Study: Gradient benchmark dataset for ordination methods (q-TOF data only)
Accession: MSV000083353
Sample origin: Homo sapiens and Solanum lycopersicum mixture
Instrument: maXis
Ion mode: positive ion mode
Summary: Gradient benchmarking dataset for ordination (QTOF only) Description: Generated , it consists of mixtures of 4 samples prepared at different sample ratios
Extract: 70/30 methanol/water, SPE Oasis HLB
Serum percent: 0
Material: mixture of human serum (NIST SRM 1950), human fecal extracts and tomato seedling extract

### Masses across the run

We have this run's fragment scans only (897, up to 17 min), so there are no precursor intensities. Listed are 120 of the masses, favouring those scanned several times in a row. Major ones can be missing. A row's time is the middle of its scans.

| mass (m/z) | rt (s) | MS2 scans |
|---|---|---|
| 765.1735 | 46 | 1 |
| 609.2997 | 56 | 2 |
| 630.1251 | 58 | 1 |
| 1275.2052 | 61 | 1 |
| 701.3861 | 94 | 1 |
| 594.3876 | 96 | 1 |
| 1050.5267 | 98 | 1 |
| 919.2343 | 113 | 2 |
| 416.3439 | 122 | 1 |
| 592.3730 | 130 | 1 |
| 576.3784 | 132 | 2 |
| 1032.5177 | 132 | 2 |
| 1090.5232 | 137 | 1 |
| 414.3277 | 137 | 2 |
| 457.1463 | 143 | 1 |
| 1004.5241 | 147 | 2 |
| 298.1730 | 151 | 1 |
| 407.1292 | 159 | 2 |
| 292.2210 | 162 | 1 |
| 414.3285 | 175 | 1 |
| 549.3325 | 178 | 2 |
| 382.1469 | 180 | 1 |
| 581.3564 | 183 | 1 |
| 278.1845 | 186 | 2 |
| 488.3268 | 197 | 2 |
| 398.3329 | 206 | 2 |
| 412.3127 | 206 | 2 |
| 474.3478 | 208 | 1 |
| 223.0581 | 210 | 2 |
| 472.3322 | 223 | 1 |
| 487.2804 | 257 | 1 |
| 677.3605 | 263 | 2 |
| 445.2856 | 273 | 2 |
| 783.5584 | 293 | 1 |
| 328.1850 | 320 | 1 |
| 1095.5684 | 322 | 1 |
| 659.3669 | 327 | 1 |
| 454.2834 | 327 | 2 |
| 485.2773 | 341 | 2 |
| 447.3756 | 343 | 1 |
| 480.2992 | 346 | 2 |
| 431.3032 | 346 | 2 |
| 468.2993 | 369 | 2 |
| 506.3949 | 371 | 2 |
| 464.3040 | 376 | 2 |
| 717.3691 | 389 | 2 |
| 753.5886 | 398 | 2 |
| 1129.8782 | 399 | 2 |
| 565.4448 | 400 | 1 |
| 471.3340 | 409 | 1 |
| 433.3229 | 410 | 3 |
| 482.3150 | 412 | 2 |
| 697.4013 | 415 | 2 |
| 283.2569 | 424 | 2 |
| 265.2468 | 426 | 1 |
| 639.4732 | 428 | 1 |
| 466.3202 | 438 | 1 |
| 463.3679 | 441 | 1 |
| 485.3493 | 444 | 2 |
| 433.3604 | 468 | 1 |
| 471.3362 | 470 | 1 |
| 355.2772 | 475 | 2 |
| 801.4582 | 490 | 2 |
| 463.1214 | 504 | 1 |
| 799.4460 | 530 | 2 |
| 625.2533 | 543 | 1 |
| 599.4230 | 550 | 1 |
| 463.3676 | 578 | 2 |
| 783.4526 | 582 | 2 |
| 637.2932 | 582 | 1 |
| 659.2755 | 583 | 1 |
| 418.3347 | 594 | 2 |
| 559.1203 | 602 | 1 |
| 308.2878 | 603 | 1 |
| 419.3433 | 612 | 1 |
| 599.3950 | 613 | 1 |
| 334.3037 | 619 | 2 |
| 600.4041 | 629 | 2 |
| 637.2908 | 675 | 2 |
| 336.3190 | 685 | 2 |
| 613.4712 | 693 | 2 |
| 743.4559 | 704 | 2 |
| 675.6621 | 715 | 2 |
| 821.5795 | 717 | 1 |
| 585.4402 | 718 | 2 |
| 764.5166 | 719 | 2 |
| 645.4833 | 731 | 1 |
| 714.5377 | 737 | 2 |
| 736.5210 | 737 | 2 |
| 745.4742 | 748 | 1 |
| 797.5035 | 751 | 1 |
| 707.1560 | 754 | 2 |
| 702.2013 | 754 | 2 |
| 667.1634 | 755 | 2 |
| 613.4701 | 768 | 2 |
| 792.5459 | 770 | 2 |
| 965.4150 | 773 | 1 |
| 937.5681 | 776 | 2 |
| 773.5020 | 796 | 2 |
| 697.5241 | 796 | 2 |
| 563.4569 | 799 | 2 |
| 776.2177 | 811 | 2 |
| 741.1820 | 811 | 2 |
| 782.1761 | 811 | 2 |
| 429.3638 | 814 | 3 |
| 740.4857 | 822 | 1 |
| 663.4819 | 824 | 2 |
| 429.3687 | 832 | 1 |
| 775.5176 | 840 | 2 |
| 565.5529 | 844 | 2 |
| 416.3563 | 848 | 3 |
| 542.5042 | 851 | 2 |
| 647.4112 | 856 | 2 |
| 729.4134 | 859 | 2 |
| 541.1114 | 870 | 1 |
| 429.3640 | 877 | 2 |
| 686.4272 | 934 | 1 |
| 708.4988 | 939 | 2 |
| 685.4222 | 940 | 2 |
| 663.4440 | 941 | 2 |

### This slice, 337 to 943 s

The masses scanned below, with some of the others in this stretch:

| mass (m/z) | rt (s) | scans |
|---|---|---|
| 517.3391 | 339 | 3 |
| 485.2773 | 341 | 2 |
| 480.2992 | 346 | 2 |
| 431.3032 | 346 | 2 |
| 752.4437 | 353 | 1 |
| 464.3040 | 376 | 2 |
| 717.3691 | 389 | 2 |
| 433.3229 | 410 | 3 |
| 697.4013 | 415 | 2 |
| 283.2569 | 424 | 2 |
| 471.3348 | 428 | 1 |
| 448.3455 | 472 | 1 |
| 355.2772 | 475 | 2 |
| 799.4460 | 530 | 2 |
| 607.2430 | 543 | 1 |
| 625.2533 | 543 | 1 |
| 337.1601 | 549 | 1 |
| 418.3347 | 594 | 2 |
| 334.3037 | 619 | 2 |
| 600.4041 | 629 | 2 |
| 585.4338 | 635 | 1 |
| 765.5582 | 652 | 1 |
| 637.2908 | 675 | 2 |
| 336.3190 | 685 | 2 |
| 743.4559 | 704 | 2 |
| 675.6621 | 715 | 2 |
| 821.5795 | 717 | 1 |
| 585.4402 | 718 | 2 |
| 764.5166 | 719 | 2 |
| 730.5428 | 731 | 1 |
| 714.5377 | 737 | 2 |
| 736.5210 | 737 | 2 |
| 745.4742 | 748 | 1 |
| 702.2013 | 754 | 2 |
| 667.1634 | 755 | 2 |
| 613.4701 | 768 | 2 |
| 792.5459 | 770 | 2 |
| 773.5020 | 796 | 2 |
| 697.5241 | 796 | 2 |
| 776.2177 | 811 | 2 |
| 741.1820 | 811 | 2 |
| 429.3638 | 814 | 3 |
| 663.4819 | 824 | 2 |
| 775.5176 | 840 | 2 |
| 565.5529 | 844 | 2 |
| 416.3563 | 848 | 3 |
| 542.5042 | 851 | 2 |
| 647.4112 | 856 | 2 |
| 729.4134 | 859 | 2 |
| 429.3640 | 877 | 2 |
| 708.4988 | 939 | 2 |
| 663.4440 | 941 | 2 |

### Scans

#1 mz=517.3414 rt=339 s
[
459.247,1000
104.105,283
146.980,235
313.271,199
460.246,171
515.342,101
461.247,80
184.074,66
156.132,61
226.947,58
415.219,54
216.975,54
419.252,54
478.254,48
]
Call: Tentative composition C29H48NaO6+. The selected precursor is its M+2 isotope peak.

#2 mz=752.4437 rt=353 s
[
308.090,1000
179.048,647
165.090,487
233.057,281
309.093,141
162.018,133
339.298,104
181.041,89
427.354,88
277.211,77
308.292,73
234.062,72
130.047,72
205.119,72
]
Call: C39H66N3O9S+; most likely C39H65N3O9S as [M+H]+. No structure assigned. (p = 0.79).
Assigned peaks:
- 165.090 C10H13O2+
- 205.119 C8H17N2O4+
- 277.211 C13H29N2O4+
- 308.292 C20H38NO+
- 339.298 C20H39N2O2+

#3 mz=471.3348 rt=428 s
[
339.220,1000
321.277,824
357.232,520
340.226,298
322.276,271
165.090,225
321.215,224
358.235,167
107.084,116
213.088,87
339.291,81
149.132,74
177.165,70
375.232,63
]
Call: Tentative composition C29H44NO4+. The selected precursor is its M+1 isotope peak. (p = 0.64)

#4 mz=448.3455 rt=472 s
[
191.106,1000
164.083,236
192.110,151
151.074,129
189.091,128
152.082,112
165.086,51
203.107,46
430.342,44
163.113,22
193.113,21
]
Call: Tentative composition C27H46NO4+. This ion alone may not settle the call. (p = 0.51).
Assigned peaks:
- 151.074 C9H11O2+
- 189.091 C12H13O2+
- 191.106 C12H15O2+
- 203.107 C13H15O2+

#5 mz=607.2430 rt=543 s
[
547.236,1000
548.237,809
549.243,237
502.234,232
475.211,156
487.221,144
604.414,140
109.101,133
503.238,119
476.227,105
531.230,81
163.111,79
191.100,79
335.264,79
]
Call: Tentative composition C36H35N2O7+. This ion alone may not settle the call. (p = 0.57).
Assigned peaks:
- 109.101 C8H13+
- 163.111 C11H15O+
- 475.211 C29H31O6+ (loss of C7H4N2O)
- 476.227 C32H30NO3+ (loss of C4H5NO4)
- 502.234 C34H32NO3+ (loss of C2H3NO4)
- 531.230 C34H31N2O4+ (loss of C2H4O3)
- 548.237 C35H34NO5+ (loss of CHNO2)

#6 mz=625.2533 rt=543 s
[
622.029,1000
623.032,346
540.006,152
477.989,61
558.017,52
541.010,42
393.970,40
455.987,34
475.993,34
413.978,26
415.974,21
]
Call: Tentative composition C36H37N2O8+. A better scan would help confirm this. Much of the strong signal is not assigned to this ion.

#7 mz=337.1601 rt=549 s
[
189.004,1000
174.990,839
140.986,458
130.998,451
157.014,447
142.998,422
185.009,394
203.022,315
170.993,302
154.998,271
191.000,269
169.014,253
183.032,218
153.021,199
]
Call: Reads as metal adduct ion. (p = 0.71)

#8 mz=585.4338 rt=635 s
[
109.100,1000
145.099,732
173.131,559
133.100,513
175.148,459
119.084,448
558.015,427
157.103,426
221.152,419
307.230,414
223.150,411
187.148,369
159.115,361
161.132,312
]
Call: C40H57O3+; most likely C40H56O3 as [M+H]+. No structure assigned. (p = 0.78).
Assigned peaks:
- 109.100 C8H13+
- 119.084 C9H11+
- 133.100 C10H13+
- 145.099 C11H13+
- 157.103 C12H13+
- 159.115 C12H15+
- 161.132 C12H17+
- 173.131 C13H17+
- 175.148 C13H19+
- 187.148 C14H19+
- 221.152 C14H21O2+
- 223.150 C17H19+
Possible structures for C40H56O3 [M+H]+ (probability):
- 24% Antheraxanthin, CC(C=CC=C(C)C=CC1=C(C)CC(O)CC1(C)C)=CC=CC=C(C)C=CC=C(C)C=CC12OC1(C)CC(O)CC2(C)C
- 21% capsanthin, CC(C=CC=C(C)C=CC(=O)C1(C)CC(O)CC1(C)C)=CC=CC=C(C)C=CC=C(C)C=CC1=C(C)CC(O)CC1(C)C
- 4% CC(=O)CCCC(C)(C)C(=O)C=CC(C)=CC=CC(C)=CC=CC=C(C)C=CC=C(C)C=CC12OC1(C)CCCC2(C)C
- 51% not listed

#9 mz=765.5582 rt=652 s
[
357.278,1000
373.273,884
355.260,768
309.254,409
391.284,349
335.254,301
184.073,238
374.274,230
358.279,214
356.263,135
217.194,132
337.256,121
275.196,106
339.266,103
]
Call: C48H77O7+; most likely C48H76O7 as [M+H]+. No structure assigned. (p = 0.70).
Assigned peaks:
- 217.194 C16H25+
- 309.254 C23H33+
- 335.254 C21H35O3+
- 339.266 C24H35O+
- 355.260 C24H35O2+
- 357.278 C24H37O2+
- 373.273 C24H37O3+
- 391.284 C24H39O4+
Possible structures (probability):
- 12% CC(CCC(=O)OC1CCC2(C)C(C1)CC(O)C1C2CCC2(C)C(C(C)CCC(=O)O)CCC12)C1CCC2C3C(=O)CC4CC(O)CCC4(C)C3CCC12C as [M+H]+
- 9% CC(CCC(=O)O)C1CCC2C3C(O)CC4CC(OC(=O)CCC(C)C5CCC6C7C(O)CC8CC(O)CCC8(C)C7CC(O)C56C)CCC4(C)C3CCC12C as [M+H-H2O]+
- 4% CC(CCC(=O)OC1CCC2(C)C(CCC3C2CC(O)C2(C)C(C(C)CCC(=O)O)CCC32)C1)C1CCC2C3CCC4CC(O)CCC4(C)C3CC(=O)C12C as [M+H]+
- 3% CC(CCC(=O)O)C1CCC2C3C(O)CC4CC(OC(=O)CCC(C)C5CCC6C7CCC8CC(O)CCC8(C)C7CC(=O)C56C)CCC4(C)C3CCC12C as [M+H]+ (in silico)
- 72% not listed

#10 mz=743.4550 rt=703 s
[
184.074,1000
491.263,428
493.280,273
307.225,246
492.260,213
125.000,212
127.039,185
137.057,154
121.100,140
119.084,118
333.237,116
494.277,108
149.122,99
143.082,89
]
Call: Tentative composition C38H68N2O10P+. A better scan would help confirm this. (p = 0.67).
Assigned peaks:
- 119.084 C9H11+
- 121.100 C9H13+
- 125.000 C2H6O4P+
- 127.039 C6H7O3+
- 137.057 C3H9N2O4+
- 143.082 C6H11N2O2+

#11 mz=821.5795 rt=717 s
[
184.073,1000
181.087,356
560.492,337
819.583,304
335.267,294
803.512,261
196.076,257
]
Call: C46H82N2O8P+; most likely C46H78NO8P as [M+NH4]+. No structure assigned. (p = 0.72).
Assigned peaks:
- 181.087 C10H13O3+
- 184.073 C5H15NO4P+
- 196.076 C13H10NO+

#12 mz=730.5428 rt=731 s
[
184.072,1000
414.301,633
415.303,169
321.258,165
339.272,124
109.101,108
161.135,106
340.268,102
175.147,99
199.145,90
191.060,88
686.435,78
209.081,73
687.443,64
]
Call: Tentative composition C40H77NO8P+. (p = 0.58).
Assigned peaks:
- 109.101 C8H13+
- 175.147 C13H19+
- 184.072 C5H15NO4P+
- 209.081 C11H13O4+
- 414.301 C19H45NO6P+

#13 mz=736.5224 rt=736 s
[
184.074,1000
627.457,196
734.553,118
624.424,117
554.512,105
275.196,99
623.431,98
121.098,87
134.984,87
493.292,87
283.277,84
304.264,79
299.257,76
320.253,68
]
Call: A weak lead: PC O-34:6, C42H74NO7P, [M+H]+. A better scan would help confirm this. (p = 0.57).
Assigned peaks:
- 134.984 C3H4O4P+
- 299.257 C18H35O3+
- 304.264 C20H34NO+

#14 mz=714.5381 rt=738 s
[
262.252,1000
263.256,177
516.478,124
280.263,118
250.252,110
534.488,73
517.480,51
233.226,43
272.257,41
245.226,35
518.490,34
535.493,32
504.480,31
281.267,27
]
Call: Tentative composition C36H76NO12+. This spectrum alone may not be enough to confirm it. (p = 0.52).
Assigned peaks:
- 233.226 C17H29+
- 250.252 C17H32N+
- 262.252 C18H32N+
- 272.257 C16H34NO2+
- 280.263 C18H34NO+
- 516.478 C34H62NO2+
- 534.488 C34H64NO3+

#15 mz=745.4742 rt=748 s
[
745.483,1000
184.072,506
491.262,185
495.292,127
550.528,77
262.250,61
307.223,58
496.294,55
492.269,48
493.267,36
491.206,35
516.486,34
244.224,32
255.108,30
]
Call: A weak lead: PS 32:4, C38H66NO10P, [M+NH4]+. (p = 0.54).
Assigned peaks:
- 184.072 C5H15NO4P+
- 262.250 C18H32N+
- 307.223 C14H31N2O5+
- 491.206 C22H36O10P+
- 492.269 C23H43NO8P+
- 745.483 C38H70N2O10P+ (precursor)

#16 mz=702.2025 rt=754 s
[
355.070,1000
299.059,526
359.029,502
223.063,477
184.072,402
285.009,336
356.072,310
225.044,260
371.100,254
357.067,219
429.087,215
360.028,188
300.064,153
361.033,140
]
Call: Reads as siloxane background ion. (p = 0.95)

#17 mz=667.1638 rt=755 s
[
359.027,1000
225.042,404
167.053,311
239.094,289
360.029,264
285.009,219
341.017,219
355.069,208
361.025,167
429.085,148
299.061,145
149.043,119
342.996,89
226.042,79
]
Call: Reads as siloxane background ion. (p = 0.95)

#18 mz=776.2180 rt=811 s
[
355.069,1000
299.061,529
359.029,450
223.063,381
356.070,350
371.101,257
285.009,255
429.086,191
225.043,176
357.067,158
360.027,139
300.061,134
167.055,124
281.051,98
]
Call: Reads as siloxane background ion. (p = 0.95)

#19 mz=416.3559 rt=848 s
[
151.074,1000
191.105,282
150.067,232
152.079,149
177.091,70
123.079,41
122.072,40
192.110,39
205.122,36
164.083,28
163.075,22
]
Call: Tentative composition C27H46NO2+. A better scan would help confirm this. (p = 0.60).
Assigned peaks:
- 123.079 C8H11O+
- 151.074 C9H11O2+
- 177.091 C11H13O2+
- 191.105 C12H15O2+

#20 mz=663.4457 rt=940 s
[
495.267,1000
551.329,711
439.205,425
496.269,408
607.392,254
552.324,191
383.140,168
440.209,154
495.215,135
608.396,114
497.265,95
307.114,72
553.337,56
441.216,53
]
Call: Likely Tris(2,4-di-tert-butylphenyl)phosphate, CC(C)(C)c1ccc(OP(=O)(Oc2ccc(C(C)(C)C)cc2C(C)(C)C)Oc2ccc(C(C)(C)C)cc2C(C)(C)C)c(C(C)(C)C)c1 (C42H63O4P, [M+H]+). (p = 0.84). Class: Organic phosphoric acids and derivatives.
Assigned peaks:
- 307.114 C23H15O+
- 383.140 C22H24O4P+
- 439.205 C26H32O4P+
- 441.216 C26H34O4P+
- 495.267 C30H40O4P+ (loss of C12H24)
- 551.329 C34H48O4P+ (loss of C8H16)
- 607.392 C38H56O4P+ (loss of C4H8)
Possible structures for C42H63O4P [M+H]+ (probability):
- 84% Tris(2,4-di-tert-butylphenyl)phosphate, CC(C)(C)c1ccc(OP(=O)(Oc2ccc(C(C)(C)C)cc2C(C)(C)C)Oc2ccc(C(C)(C)C)cc2C(C)(C)C)c(C(C)(C)C)c1
- 16% not listed

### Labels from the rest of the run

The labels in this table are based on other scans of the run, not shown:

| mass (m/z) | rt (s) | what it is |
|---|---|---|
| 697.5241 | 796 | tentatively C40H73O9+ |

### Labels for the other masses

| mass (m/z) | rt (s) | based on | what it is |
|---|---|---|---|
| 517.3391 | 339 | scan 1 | perhaps an isotope peak of C29H48NaO6+ |
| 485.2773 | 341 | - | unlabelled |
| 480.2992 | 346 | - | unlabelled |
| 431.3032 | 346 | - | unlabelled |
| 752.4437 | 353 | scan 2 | probably C39H65N3O9S [M+H]+ |
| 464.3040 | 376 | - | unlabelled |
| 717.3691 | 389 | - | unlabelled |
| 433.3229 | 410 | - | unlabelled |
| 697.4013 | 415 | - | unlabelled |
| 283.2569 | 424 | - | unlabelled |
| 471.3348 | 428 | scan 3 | perhaps an isotope peak of C29H44NO4+ |
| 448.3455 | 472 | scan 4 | tentatively C27H46NO4+ |
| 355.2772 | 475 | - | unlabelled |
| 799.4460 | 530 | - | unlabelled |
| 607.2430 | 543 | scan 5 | tentatively C36H35N2O7+ |
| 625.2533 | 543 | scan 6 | tentatively C36H37N2O8+ (the spectrum may be mixed) |
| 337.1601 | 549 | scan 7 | probably a metal adduct ion |
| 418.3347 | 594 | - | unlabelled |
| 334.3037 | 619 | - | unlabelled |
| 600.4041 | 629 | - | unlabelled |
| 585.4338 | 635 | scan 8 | probably C40H56O3 [M+H]+ |
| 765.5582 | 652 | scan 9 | probably C48H76O7 [M+H]+ |
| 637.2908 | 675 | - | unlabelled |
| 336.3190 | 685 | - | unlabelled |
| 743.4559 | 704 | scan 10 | tentatively C38H68N2O10P+ |
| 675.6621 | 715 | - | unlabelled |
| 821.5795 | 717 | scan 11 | probably C46H78NO8P [M+NH4]+ |
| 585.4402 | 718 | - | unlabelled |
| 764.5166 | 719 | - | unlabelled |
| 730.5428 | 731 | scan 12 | tentatively C40H77NO8P+ |
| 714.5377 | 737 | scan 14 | tentatively C36H76NO12+ |
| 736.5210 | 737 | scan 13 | tentatively PC O-34:6, C42H74NO7P [M+H]+ |
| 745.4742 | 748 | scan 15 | tentatively PS 32:4, C38H66NO10P [M+NH4]+ |
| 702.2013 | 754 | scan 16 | probably a siloxane background ion |
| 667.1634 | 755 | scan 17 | probably a siloxane background ion |
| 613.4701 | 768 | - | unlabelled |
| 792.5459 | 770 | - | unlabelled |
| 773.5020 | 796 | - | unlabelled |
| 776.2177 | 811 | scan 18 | probably a siloxane background ion |
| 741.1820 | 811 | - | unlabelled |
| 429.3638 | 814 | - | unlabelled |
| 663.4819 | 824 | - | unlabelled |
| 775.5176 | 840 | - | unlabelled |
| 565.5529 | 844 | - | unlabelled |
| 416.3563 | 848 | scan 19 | tentatively C27H46NO2+ |
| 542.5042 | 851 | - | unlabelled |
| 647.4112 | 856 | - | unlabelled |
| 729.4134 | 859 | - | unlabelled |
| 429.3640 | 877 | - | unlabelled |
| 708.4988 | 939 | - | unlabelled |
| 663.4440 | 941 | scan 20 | likely Tris(2,4-di-tert-butylphenyl)phosphate, C42H63O4P [M+H]+, usually a lab contaminant |